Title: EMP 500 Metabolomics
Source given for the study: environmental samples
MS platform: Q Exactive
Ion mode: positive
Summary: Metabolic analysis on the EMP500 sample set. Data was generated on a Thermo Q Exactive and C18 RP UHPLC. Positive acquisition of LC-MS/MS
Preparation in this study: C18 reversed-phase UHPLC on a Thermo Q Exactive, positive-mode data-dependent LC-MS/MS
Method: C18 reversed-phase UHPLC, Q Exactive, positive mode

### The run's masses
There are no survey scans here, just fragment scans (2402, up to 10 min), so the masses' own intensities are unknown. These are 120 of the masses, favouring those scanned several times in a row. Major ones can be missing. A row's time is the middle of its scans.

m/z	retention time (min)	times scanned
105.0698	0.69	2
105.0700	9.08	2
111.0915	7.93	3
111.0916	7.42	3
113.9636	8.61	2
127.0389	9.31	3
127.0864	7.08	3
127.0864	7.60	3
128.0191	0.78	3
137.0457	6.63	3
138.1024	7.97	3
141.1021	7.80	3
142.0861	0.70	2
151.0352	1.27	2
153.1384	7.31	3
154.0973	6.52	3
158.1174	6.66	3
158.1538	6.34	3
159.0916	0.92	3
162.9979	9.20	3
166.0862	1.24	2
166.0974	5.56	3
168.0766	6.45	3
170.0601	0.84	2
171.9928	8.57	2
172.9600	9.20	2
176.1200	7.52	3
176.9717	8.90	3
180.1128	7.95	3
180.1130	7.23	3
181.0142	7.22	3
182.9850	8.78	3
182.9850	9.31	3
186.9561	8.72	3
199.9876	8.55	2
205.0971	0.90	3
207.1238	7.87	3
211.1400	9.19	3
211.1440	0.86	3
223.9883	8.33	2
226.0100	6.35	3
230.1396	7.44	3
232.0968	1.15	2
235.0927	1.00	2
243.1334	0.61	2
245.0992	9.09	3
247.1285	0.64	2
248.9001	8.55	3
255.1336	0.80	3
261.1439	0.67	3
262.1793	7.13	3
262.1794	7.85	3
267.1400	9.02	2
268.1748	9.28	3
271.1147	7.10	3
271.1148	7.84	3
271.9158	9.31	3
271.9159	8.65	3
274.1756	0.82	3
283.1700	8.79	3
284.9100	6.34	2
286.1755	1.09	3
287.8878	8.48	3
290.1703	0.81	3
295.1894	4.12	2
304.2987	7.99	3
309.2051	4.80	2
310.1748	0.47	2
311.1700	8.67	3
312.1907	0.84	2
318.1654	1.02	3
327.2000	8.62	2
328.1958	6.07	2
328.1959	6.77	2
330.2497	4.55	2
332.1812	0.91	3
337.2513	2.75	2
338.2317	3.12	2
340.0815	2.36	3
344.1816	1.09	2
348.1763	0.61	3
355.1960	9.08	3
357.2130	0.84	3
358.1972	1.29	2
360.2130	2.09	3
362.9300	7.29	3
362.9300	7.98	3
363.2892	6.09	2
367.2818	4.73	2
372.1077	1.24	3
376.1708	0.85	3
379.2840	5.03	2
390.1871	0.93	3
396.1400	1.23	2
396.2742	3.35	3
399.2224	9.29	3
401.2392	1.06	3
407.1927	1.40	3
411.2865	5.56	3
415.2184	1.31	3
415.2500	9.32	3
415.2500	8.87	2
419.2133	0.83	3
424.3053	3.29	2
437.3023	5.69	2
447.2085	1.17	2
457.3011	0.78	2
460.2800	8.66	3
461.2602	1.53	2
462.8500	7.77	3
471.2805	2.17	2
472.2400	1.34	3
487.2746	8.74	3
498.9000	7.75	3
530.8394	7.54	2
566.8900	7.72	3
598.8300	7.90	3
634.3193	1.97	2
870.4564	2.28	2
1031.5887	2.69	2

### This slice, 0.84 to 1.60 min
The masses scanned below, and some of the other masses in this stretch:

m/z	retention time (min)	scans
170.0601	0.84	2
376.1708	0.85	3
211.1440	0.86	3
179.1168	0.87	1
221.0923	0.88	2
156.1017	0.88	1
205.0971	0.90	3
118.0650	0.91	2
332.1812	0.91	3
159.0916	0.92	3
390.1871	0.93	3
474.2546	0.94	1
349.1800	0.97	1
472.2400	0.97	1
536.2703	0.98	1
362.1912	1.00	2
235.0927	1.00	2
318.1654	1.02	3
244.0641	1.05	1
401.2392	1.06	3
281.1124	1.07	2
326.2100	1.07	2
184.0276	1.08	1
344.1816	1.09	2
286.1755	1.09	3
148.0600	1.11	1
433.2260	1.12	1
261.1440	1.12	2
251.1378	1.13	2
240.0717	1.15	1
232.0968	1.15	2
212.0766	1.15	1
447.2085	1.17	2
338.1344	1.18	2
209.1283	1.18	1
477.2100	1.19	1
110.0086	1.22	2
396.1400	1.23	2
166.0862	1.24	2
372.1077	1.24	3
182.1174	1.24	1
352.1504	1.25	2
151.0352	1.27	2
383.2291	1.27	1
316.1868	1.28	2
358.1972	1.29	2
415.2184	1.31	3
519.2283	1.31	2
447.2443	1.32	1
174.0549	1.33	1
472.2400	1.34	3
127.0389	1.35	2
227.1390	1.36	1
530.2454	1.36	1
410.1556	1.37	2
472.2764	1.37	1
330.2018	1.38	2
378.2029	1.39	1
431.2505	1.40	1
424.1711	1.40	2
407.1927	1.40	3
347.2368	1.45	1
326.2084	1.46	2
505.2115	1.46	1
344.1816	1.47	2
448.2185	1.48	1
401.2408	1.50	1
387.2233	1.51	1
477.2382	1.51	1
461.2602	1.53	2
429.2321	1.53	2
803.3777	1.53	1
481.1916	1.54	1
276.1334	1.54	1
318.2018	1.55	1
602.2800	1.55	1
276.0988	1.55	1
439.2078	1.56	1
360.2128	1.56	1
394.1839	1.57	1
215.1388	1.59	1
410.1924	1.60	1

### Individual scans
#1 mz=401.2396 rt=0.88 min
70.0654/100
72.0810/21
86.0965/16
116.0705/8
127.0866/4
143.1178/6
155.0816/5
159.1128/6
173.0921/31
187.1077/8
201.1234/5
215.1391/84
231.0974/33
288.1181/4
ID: Ion C18H33N4O6+, likely [M+H]+ of C18H32N4O6; structure open.
Peaks:
288.1181 = C11H18N3O6+ loss of C7H15N
231.0974 = C9H15N2O5+ loss of C9H18N2O
215.1391 = C10H19N2O3+ loss of C8H14N2O3
201.1234 = C9H17N2O3+
187.1077 = C8H15N2O3+
173.0921 = C7H13N2O3+
159.1128 = C7H15N2O2+
155.0816 = C7H11N2O2+
143.1178 = C7H15N2O+
127.0866 = C6H11N2O+
116.0705 = C5H10NO2+
86.0965 = C5H12N+
72.0810 = C4H10N+
70.0654 = C4H8N+
Chance of each structure for C18H32N4O6 [M+H]+:
CC(C)C(N)C(=O)NC(CO)C(=O)N1CCCC1C(=O)NC(C(=O)O)C(C)C (in silico), p=0.07
CC(C)C(NC(=O)C1CCCN1C(=O)C(NC(=O)C(N)CO)C(C)C)C(=O)O (in silico), p=0.04
not listed, p=0.89

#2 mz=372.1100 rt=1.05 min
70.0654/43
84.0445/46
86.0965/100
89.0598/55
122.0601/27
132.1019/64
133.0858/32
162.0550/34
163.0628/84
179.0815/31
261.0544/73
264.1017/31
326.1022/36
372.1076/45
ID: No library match. Candidate ion formulas, none certain: C18H19N3O4P+, score 0.13. Fragments with one fitting formula: 133.0858 C6H13O3+, 132.1019 C6H14NO2+, 122.0601 C7H8NO+, 89.0598 C4H9O2+, 86.0965 C5H12N+, 84.0445 C4H6NO+, 70.0654 C4H8N+. Possible markers: 133.0858 (polyethylene glycol unit), 89.0598 (polyethylene glycol unit), 86.0965 (leucine or isoleucine immonium).

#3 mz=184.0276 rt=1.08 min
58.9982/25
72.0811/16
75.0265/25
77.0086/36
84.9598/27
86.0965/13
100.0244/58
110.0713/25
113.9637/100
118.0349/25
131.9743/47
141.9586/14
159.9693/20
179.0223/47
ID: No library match. No confident formula.

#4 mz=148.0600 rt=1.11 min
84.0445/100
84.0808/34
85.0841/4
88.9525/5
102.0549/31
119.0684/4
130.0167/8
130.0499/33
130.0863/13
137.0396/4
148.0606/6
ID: Likely glutamic acid, NC(CCC(=O)O)C(=O)O or a close isomer (C5H9NO4, [M+H]+). Likely class: Carboxylic acids and derivatives.
Peaks:
148.0606 = C5H10NO4+ (precursor)
130.0499 = C5H8NO3+ loss of H2O
102.0549 = C4H8NO2+ loss of CH2O2
84.0445 = C4H6NO+ loss of CH2O2 + H2O
Chance of each structure for C5H9NO4 [M+H]+:
glutamic acid, NC(CCC(=O)O)C(=O)O, p=0.48
not listed, p=0.52

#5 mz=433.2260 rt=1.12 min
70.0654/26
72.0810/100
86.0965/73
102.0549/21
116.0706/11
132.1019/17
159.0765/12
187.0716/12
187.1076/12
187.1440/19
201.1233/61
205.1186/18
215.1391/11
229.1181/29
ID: Ion C18H33N4O8+, likely [M+H]+ of C18H32N4O8; structure open. Likely class: Polypeptides.
Peaks:
229.1181 = C10H17N2O4+
215.1391 = C10H19N2O3+
205.1186 = C8H17N2O4+
201.1233 = C9H17N2O3+
187.1440 = C9H19N2O2+
187.1076 = C8H15N2O3+
187.0716 = C7H11N2O4+
159.0765 = C6H11N2O3+
132.1019 = C6H14NO2+
116.0706 = C5H10NO2+
102.0549 = C4H8NO2+
86.0965 = C5H12N+
72.0810 = C4H10N+
70.0654 = C4H8N+
Chance of each structure for C18H32N4O8 [M+H]+:
Asp-Leu-Val-Ser, CC(C)CC(NC(=O)C(N)CC(=O)O)C(=O)NC(C(=O)NC(CO)C(=O)O)C(C)C, p=0.08
CC(C)CC(NC(=O)C(CC(=O)O)NC(=O)C(N)C(C)C)C(=O)NC(CO)C(=O)O (in silico), p=0.03
not listed, p=0.89

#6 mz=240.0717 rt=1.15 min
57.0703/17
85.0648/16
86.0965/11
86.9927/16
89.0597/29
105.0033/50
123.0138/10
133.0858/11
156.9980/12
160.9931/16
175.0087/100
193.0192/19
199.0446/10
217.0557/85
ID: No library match. No confident formula.

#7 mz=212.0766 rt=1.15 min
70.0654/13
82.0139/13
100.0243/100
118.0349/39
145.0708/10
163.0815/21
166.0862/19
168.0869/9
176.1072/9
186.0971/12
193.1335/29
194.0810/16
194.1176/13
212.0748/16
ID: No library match. No confident formula.

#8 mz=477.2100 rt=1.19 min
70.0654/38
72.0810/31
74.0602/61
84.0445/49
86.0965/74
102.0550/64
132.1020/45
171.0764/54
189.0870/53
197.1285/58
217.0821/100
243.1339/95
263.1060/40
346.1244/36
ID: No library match. No confident formula. Fragments with one fitting formula: 171.0764 C7H11N2O3+, 132.1020 C6H14NO2+, 102.0550 C4H8NO2+, 86.0965 C5H12N+, 84.0445 C4H6NO+, 74.0602 C3H8NO+, 72.0810 C4H10N+, 70.0654 C4H8N+. Possible markers: 86.0965 (leucine or isoleucine immonium), 84.0445 (glutamate or glutamine fragment), 70.0654 (proline immonium).

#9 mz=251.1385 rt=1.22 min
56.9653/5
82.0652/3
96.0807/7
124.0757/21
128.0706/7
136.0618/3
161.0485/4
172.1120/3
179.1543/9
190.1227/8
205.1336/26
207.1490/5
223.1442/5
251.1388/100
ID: Ion formula C13H19N2O3+; adduct and structure open.
Peaks:
251.1388 = C13H19N2O3+ (precursor)
223.1442 = C12H19N2O2+ loss of CO
207.1490 = C12H19N2O+ loss of CO2
205.1336 = C12H17N2O+ loss of CH2O2
190.1227 = C12H16NO+ loss of CH3NO2
179.1543 = C11H19N2+ loss of C2O3
172.1120 = C12H14N+ loss of CH5NO3
128.0706 = C6H10NO2+ loss of C7H9NO
124.0757 = C7H10NO+ loss of C6H9NO2
96.0807 = C6H10N+ loss of C7H9NO3
82.0652 = C5H8N+ loss of C8H11NO3

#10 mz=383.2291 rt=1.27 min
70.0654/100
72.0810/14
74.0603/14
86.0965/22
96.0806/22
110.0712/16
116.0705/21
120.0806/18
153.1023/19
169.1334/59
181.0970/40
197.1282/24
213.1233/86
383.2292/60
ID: Ion C18H31N4O5+, likely [M+H]+ of C18H30N4O5; structure open. Likely class: Polypeptides.
Peaks:
383.2292 = C18H31N4O5+ (precursor)
213.1233 = C10H17N2O3+ loss of C8H14N2O2
197.1282 = C10H17N2O2+ loss of C8H14N2O3
181.0970 = C9H13N2O2+
169.1334 = C9H17N2O+
153.1023 = C8H13N2O+
120.0806 = C8H10N+
116.0705 = C5H10NO2+
110.0712 = C5H8N3+
96.0806 = C6H10N+
86.0965 = C5H12N+
74.0603 = C3H8NO+
72.0810 = C4H10N+
70.0654 = C4H8N+

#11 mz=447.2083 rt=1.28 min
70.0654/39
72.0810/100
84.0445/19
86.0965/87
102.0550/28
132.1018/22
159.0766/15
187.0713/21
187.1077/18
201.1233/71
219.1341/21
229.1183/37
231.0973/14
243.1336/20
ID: Ion C18H31N4O9+, likely [M+H]+ of C18H30N4O9; structure open. Likely class: Polypeptides.
Peaks:
243.1336 = C11H19N2O4+
231.0973 = C9H15N2O5+
229.1183 = C10H17N2O4+
219.1341 = C9H19N2O4+
201.1233 = C9H17N2O3+
187.1077 = C8H15N2O3+
187.0713 = C7H11N2O4+
159.0766 = C6H11N2O3+
132.1018 = C6H14NO2+
102.0550 = C4H8NO2+
86.0965 = C5H12N+
84.0445 = C4H6NO+
72.0810 = C4H10N+
70.0654 = C4H8N+

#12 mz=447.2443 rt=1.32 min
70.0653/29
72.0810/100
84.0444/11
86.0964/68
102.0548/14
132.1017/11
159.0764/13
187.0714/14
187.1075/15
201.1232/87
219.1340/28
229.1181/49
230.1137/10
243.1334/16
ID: Ion C19H35N4O8+, likely [M+H]+ of C19H34N4O8; structure open. Likely class: Polypeptides.
Peaks:
243.1334 = C11H19N2O4+
230.1137 = C9H16N3O4+
229.1181 = C10H17N2O4+
219.1340 = C9H19N2O4+
201.1232 = C9H17N2O3+
187.1075 = C8H15N2O3+
187.0714 = C7H11N2O4+
159.0764 = C6H11N2O3+
132.1017 = C6H14NO2+
102.0548 = C4H8NO2+
86.0964 = C5H12N+
84.0444 = C4H6NO+
72.0810 = C4H10N+
70.0653 = C4H8N+
Chance of each structure for C19H34N4O8 [M+H]+:
CCC(C)C(NC(=O)C(CCC(=O)O)NC(=O)C(N)C(C)C)C(=O)NC(CO)C(=O)O (in silico), p=0.16
not listed, p=0.84

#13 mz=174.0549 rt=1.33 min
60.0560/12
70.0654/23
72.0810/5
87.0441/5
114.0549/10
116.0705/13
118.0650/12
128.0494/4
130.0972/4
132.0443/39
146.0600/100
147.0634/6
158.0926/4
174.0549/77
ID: Ion formula C10H8NO2+; adduct and structure open.
Peaks:
174.0549 = C10H8NO2+ (precursor)
146.0600 = C9H8NO+ loss of CO
132.0443 = C8H6NO+ loss of C2H2O
118.0650 = C8H8N+ loss of C2O2
Chance of each structure:
N-Phenylmaleimide, O=C1C=CC(=O)N1c1ccccc1 as [M+H]+, p=0.09
(2-oxo-2,3-dihydro-1H-indol-3-yl)acetic acid, O=C(O)CC1C(O)=Nc2ccccc21 as [M+H-H2O]+, p=0.06
not listed, p=0.85

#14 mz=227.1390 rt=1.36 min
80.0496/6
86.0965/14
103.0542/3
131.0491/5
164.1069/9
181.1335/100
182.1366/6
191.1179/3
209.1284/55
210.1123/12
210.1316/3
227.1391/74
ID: Ion formula C11H19N2O3+; adduct and structure open.
Peaks:
227.1391 = C11H19N2O3+ (precursor)
210.1123 = C11H16NO3+ loss of NH3
209.1284 = C11H17N2O2+ loss of H2O
181.1335 = C10H17N2O+ loss of CH2O2
164.1069 = C10H14NO+ loss of CH5NO2
131.0491 = C9H7O+
86.0965 = C5H12N+ loss of C6H7NO3
80.0496 = C5H6N+ loss of C6H13NO3

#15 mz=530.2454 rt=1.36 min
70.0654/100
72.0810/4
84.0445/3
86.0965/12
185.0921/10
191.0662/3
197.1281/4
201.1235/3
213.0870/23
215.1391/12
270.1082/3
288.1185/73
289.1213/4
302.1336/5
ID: Ion C22H36N5O10+, likely [M+H]+ of C22H35N5O10; structure open. Likely class: Polypeptides.
Peaks:
302.1336 = C12H20N3O6+
288.1185 = C11H18N3O6+
215.1391 = C10H19N2O3+
213.0870 = C9H13N2O4+
197.1281 = C10H17N2O2+
185.0921 = C8H13N2O3+
86.0965 = C5H12N+
70.0654 = C4H8N+

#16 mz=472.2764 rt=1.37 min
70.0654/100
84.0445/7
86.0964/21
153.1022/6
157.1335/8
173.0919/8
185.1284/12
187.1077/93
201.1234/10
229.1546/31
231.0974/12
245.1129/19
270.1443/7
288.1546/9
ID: Ion C21H38N5O7+, likely [M+H]+ of C21H37N5O7; structure open. Likely class: Polypeptides.
Peaks:
288.1546 = C12H22N3O5+ loss of C9H16N2O2
270.1443 = C12H20N3O4+
245.1129 = C10H17N2O5+
231.0974 = C9H15N2O5+
229.1546 = C11H21N2O3+
201.1234 = C9H17N2O3+
187.1077 = C8H15N2O3+
185.1284 = C9H17N2O2+
173.0919 = C7H13N2O3+
157.1335 = C8H17N2O+
153.1022 = C8H13N2O+
86.0964 = C5H12N+
84.0445 = C4H6NO+
70.0654 = C4H8N+

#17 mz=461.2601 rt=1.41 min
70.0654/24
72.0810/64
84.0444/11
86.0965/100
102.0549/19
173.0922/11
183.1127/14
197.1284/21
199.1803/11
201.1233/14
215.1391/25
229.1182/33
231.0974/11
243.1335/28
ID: Ion C20H37N4O8+, likely [M+H]+ of C20H36N4O8; structure open.
Peaks:
243.1335 = C11H19N2O4+
231.0974 = C9H15N2O5+
229.1182 = C10H17N2O4+
215.1391 = C10H19N2O3+
201.1233 = C9H17N2O3+
199.1803 = C11H23N2O+
197.1284 = C10H17N2O2+
183.1127 = C9H15N2O2+
173.0922 = C7H13N2O3+
102.0549 = C4H8NO2+
86.0965 = C5H12N+
84.0444 = C4H6NO+
72.0810 = C4H10N+
70.0654 = C4H8N+

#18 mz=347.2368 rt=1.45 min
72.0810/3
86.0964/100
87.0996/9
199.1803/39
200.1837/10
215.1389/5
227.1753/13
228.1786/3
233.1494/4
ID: Ion C16H32N3O5+, likely [M+H]+ of C16H31N3O5; structure open. What was isolated is the M+1 isotope of that ion.

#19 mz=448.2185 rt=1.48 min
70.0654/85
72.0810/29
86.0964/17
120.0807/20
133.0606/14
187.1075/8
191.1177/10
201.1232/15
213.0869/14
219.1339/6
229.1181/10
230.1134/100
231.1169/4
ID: Ion C21H30N5O6+, likely [M+H]+ of C21H29N5O6; structure open. Likely class: Polypeptides.
Peaks:
230.1134 = C9H16N3O4+
229.1181 = C10H17N2O4+
219.1339 = C9H19N2O4+
213.0869 = C9H13N2O4+
201.1232 = C9H17N2O3+
191.1177 = C11H15N2O+
187.1075 = C8H15N2O3+
133.0606 = C4H9N2O3+
120.0807 = C8H10N+
86.0964 = C5H12N+
72.0810 = C4H10N+
70.0654 = C4H8N+
Chance of each structure for C21H29N5O6 [M+H]+:
CC(N)C(=O)NC(Cc1ccccc1)C(=O)N1CCCC1C(=O)NC(CC(N)=O)C(=O)O (in silico), p=0.12
CC(NC(=O)C(N)Cc1ccccc1)C(=O)N1CCCC1C(=O)NC(CC(N)=O)C(=O)O (in silico), p=0.03
not listed, p=0.85

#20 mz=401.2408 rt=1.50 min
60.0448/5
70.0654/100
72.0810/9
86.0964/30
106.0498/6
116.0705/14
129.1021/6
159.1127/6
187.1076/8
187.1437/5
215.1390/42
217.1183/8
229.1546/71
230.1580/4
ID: Ion C18H33N4O6+, likely [M+H]+ of C18H32N4O6; structure open.
Peaks:
229.1546 = C11H21N2O3+ loss of C7H12N2O3
217.1183 = C9H17N2O4+ loss of C9H16N2O2
215.1390 = C10H19N2O3+ loss of C8H14N2O3
187.1437 = C9H19N2O2+
187.1076 = C8H15N2O3+
159.1127 = C7H15N2O2+
129.1021 = C6H13N2O+
116.0705 = C5H10NO2+
106.0498 = C3H8NO3+
86.0964 = C5H12N+
72.0810 = C4H10N+
70.0654 = C4H8N+
60.0448 = C2H6NO+

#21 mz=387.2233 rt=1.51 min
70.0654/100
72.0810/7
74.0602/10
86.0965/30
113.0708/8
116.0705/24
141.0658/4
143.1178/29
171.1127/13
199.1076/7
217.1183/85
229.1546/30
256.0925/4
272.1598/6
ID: Ion C17H31N4O6+, likely [M+H]+ of C17H30N4O6; structure open. Likely class: Polypeptides.
Peaks:
272.1598 = C12H22N3O4+ loss of C5H9NO2
229.1546 = C11H21N2O3+ loss of C6H10N2O3
217.1183 = C9H17N2O4+ loss of C8H14N2O2
199.1076 = C9H15N2O3+ loss of C8H16N2O3
171.1127 = C8H15N2O2+
143.1178 = C7H15N2O+
116.0705 = C5H10NO2+
113.0708 = C5H9N2O+
86.0965 = C5H12N+
74.0602 = C3H8NO+
72.0810 = C4H10N+
70.0654 = C4H8N+
Chance of each structure for C17H30N4O6 [M+H]+:
CCC(C)C(NC(=O)CN)C(=O)N1CCCC1C(=O)NC(C(=O)O)C(C)O (in silico), p=0.07
CC(C)CC(NC(=O)CN)C(=O)N1CCCC1C(=O)NC(C(=O)O)C(C)O (in silico), p=0.03
not listed, p=0.90

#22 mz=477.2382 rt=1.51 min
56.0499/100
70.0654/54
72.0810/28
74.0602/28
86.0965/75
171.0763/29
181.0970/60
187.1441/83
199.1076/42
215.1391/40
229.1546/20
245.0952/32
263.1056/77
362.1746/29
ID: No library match. Candidate ion formulas, none certain: C28H33N2O5+, score 0.47. Fragments with one fitting formula: 171.0763 C7H11N2O3+, 86.0965 C5H12N+, 74.0602 C3H8NO+, 72.0810 C4H10N+, 70.0654 C4H8N+, 56.0499 C3H6N+. Possible markers: 86.0965 (leucine or isoleucine immonium), 70.0654 (proline immonium).

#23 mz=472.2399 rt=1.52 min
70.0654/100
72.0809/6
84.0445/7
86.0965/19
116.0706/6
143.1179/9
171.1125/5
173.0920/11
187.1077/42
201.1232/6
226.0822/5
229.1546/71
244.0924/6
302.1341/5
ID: Ion C20H34N5O8+, likely [M+H]+ of C20H33N5O8; structure open.
Peaks:
302.1341 = C12H20N3O6+ loss of C8H14N2O2
244.0924 = C9H14N3O5+
229.1546 = C11H21N2O3+
226.0822 = C9H12N3O4+
201.1232 = C9H17N2O3+
187.1077 = C8H15N2O3+
173.0920 = C7H13N2O3+
171.1125 = C8H15N2O2+
143.1179 = C7H15N2O+
116.0706 = C5H10NO2+
86.0965 = C5H12N+
84.0445 = C4H6NO+
72.0809 = C4H10N+
70.0654 = C4H8N+

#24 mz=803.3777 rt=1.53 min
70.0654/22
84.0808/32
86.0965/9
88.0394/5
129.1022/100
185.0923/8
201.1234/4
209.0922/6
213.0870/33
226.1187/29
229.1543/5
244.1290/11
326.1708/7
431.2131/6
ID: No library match. No confident formula. Fragments with one fitting formula: 129.1022 C6H13N2O+, 86.0965 C5H12N+, 84.0808 C5H10N+, 70.0654 C4H8N+. Possible markers: 84.0808 (lysine or pipecolate immonium), 70.0654 (proline immonium).

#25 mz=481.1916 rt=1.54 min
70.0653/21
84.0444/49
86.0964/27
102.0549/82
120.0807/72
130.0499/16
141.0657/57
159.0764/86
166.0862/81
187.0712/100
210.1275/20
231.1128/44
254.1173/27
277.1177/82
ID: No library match. Candidate ion formulas, none certain: C21H29N4O9+, score 0.25. Fragments with one fitting formula: 159.0764 C6H11N2O3+, 141.0657 C6H9N2O2+, 130.0499 C5H8NO3+, 120.0807 C8H10N+, 102.0549 C4H8NO2+, 86.0964 C5H12N+, 84.0444 C4H6NO+, 70.0653 C4H8N+. Possible markers: 120.0807 (phenylalanine immonium), 86.0964 (leucine or isoleucine immonium), 84.0444 (glutamate or glutamine fragment).

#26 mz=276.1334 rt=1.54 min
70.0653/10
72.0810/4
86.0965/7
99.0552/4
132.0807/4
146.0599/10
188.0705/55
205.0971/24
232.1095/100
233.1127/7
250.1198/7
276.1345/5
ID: Ion formula C14H18N3O3+; adduct and structure open.

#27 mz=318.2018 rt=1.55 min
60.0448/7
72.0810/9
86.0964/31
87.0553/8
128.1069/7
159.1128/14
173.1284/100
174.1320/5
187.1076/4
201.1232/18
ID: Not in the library, but it fragments like Ser-Ile (CCC(C)C(NC(=O)C(N)CO)C(=O)O) offset by +99.0684 = +C5H9NO. That gives C14H27N3O5 ([M+H]+). The formula is firmer than the structure.
Peaks:
201.1232 = C9H17N2O3+ loss of C5H11NO2
187.1076 = C8H15N2O3+ loss of C6H13NO2
173.1284 = C8H17N2O2+ loss of C6H11NO3
159.1128 = C7H15N2O2+ loss of C7H13NO3
128.1069 = C7H14NO+ loss of C7H14N2O4
87.0553 = C3H7N2O+
86.0964 = C5H12N+
72.0810 = C4H10N+
60.0448 = C2H6NO+

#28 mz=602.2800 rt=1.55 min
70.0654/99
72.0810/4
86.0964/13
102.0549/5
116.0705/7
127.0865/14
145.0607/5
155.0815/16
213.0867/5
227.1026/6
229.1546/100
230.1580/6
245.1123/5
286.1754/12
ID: Ion C24H40N7O11+, likely [M+H]+ of C24H39N7O11; structure open. Likely class: Polypeptides.
Peaks:
286.1754 = C13H24N3O4+
245.1123 = C10H17N2O5+
229.1546 = C11H21N2O3+
227.1026 = C10H15N2O4+
213.0867 = C9H13N2O4+
155.0815 = C7H11N2O2+
145.0607 = C5H9N2O3+
127.0865 = C6H11N2O+
116.0705 = C5H10NO2+
102.0549 = C4H8NO2+
86.0964 = C5H12N+
72.0810 = C4H10N+
70.0654 = C4H8N+

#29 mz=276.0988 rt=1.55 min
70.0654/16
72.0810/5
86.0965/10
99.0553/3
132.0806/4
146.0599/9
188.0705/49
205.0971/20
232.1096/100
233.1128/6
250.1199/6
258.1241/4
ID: Tentative composition C13H14N3O4+. This scan alone may not settle the call.

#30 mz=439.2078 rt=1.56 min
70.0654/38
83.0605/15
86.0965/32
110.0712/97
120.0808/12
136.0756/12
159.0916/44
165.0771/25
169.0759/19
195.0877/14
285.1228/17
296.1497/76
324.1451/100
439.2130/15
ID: Ion C22H27N6O4+, likely [M+H]+ of C22H26N6O4; structure open. Likely class: Carboxylic acids and derivatives.
Peaks:
439.2130 = C22H27N6O4+ (precursor)
324.1451 = C17H18N5O2+ loss of C5H9NO2
296.1497 = C16H18N5O+ loss of C6H9NO3
285.1228 = C16H17N2O3+ loss of C6H10N4O
195.0877 = C8H11N4O2+
169.0759 = C11H9N2+
165.0771 = C7H9N4O+
159.0916 = C10H11N2+
136.0756 = C8H10NO+
120.0808 = C8H10N+
110.0712 = C5H8N3+
86.0965 = C5H12N+
83.0605 = C4H7N2+
70.0654 = C4H8N+
Chance of each structure for C22H26N6O4 [M+H]+:
NC(Cc1cnc[nH]1)C(=O)NC(Cc1c[nH]c2ccccc12)C(=O)N1CCCC1C(=O)O, p=0.58
NC(Cc1c[nH]c2ccccc12)C(=O)NC(Cc1cnc[nH]1)C(=O)N1CCCC1C(=O)O, p=0.05
not listed, p=0.37

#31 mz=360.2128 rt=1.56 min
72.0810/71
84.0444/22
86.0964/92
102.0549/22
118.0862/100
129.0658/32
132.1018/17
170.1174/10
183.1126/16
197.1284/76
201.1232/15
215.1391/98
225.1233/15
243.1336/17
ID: Tentatively Glu-Ile-Val, CCC(C)C(NC(=O)C(N)CCC(=O)O)C(=O)NC(C(=O)O)C(C)C or a related isomer (C16H29N3O6, [M+H]+). Likely class: Polypeptides.
Peaks:
243.1336 = C11H19N2O4+ loss of C5H11NO2
225.1233 = C11H17N2O3+ loss of C5H13NO3
215.1391 = C10H19N2O3+ loss of C6H11NO3
201.1232 = C9H17N2O3+ loss of C7H13NO3
197.1284 = C10H17N2O2+ loss of C6H13NO4
183.1126 = C9H15N2O2+ loss of C7H15NO4
170.1174 = C9H16NO2+ loss of C7H14N2O4
132.1018 = C6H14NO2+
129.0658 = C5H9N2O2+
118.0862 = C5H12NO2+
102.0549 = C4H8NO2+
86.0964 = C5H12N+
84.0444 = C4H6NO+
72.0810 = C4H10N+
Chance of each structure for C16H29N3O6 [M+H]+:
Glu-Ile-Val, CCC(C)C(NC(=O)C(N)CCC(=O)O)C(=O)NC(C(=O)O)C(C)C, p=0.34
Glu-Leu-Val, CC(C)CC(NC(=O)C(N)CCC(=O)O)C(=O)NC(C(=O)O)C(C)C, p=0.09
not listed, p=0.57

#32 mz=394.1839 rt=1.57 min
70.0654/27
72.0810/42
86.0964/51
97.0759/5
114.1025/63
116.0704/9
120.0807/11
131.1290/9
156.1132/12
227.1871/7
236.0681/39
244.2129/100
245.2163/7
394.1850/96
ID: Tentative composition C18H29NNaO7+. Another ion of the same compound would help confirm this.

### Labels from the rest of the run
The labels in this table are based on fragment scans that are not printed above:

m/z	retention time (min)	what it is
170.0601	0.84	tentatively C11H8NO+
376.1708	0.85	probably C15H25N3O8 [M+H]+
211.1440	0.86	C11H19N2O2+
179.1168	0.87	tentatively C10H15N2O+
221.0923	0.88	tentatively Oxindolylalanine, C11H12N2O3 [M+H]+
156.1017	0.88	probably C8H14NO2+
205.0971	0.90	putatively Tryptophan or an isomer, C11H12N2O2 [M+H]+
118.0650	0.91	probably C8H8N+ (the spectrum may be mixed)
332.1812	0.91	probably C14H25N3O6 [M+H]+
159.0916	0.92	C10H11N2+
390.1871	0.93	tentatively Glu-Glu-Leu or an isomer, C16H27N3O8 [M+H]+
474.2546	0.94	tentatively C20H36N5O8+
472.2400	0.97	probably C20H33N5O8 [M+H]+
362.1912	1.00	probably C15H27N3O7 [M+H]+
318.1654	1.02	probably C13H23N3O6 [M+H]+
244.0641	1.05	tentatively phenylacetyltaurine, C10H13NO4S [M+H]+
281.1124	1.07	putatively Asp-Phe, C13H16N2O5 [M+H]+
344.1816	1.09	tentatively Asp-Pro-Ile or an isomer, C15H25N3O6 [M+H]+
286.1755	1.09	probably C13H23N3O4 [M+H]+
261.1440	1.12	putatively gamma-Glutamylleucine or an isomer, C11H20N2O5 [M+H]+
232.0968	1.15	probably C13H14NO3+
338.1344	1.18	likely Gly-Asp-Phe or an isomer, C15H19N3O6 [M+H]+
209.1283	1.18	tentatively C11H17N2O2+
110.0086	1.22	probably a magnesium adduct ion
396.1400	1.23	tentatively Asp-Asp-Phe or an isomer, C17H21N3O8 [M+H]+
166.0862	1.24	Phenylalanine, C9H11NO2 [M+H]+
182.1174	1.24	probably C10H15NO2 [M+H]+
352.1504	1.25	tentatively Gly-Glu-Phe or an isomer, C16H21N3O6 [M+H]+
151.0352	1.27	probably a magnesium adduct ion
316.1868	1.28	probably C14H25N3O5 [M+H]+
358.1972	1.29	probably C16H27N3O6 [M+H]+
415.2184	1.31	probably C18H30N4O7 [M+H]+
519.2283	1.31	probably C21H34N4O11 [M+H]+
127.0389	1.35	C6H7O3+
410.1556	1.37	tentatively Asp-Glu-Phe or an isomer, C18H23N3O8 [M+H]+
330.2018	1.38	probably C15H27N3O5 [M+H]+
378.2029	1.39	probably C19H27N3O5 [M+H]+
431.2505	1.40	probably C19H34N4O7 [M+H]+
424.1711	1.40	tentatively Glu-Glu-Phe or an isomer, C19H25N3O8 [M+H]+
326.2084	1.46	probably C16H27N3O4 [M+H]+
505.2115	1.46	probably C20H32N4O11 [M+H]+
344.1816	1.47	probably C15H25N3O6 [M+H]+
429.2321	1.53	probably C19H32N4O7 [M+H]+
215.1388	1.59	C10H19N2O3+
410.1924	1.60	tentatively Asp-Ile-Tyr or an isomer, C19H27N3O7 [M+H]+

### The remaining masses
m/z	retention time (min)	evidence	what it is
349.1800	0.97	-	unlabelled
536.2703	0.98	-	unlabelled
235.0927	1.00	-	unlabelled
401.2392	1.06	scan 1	probably C18H32N4O6 [M+H]+
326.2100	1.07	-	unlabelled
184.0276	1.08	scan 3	unlabelled
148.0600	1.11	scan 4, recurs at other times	likely glutamic acid or an isomer, C5H9NO4 [M+H]+ (perhaps background, or a peak's tail)
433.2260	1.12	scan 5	probably C18H32N4O8 [M+H]+
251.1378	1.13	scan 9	C13H19N2O3+
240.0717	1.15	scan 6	unlabelled
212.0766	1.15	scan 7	unlabelled
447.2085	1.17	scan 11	probably C18H30N4O9 [M+H]+
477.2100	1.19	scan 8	unlabelled
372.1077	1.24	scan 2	unlabelled
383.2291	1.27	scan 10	probably C18H30N4O5 [M+H]+
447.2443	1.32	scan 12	probably C19H34N4O8 [M+H]+
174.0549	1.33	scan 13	C10H8NO2+
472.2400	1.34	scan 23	probably C20H33N5O8 [M+H]+
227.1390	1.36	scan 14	C11H19N2O3+
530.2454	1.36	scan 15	probably C22H35N5O10 [M+H]+
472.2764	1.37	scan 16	probably C21H37N5O7 [M+H]+
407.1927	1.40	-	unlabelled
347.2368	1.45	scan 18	perhaps an isotope peak of C16H32N3O5+
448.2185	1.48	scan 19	probably C21H29N5O6 [M+H]+
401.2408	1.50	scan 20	probably C18H32N4O6 [M+H]+
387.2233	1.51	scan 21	probably C17H30N4O6 [M+H]+
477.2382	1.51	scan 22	unlabelled
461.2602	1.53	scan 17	probably C20H36N4O8 [M+H]+
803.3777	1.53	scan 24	unlabelled
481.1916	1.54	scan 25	unlabelled
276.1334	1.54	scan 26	probably C14H18N3O3+
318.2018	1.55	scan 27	probably C14H27N3O5 [M+H]+
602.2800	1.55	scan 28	probably C24H39N7O11 [M+H]+
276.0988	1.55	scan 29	tentatively C13H14N3O4+
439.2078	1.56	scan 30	probably C22H26N6O4 [M+H]+
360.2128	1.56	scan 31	tentatively Glu-Ile-Val or an isomer, C16H29N3O6 [M+H]+
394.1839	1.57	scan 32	tentatively C18H29NNaO7+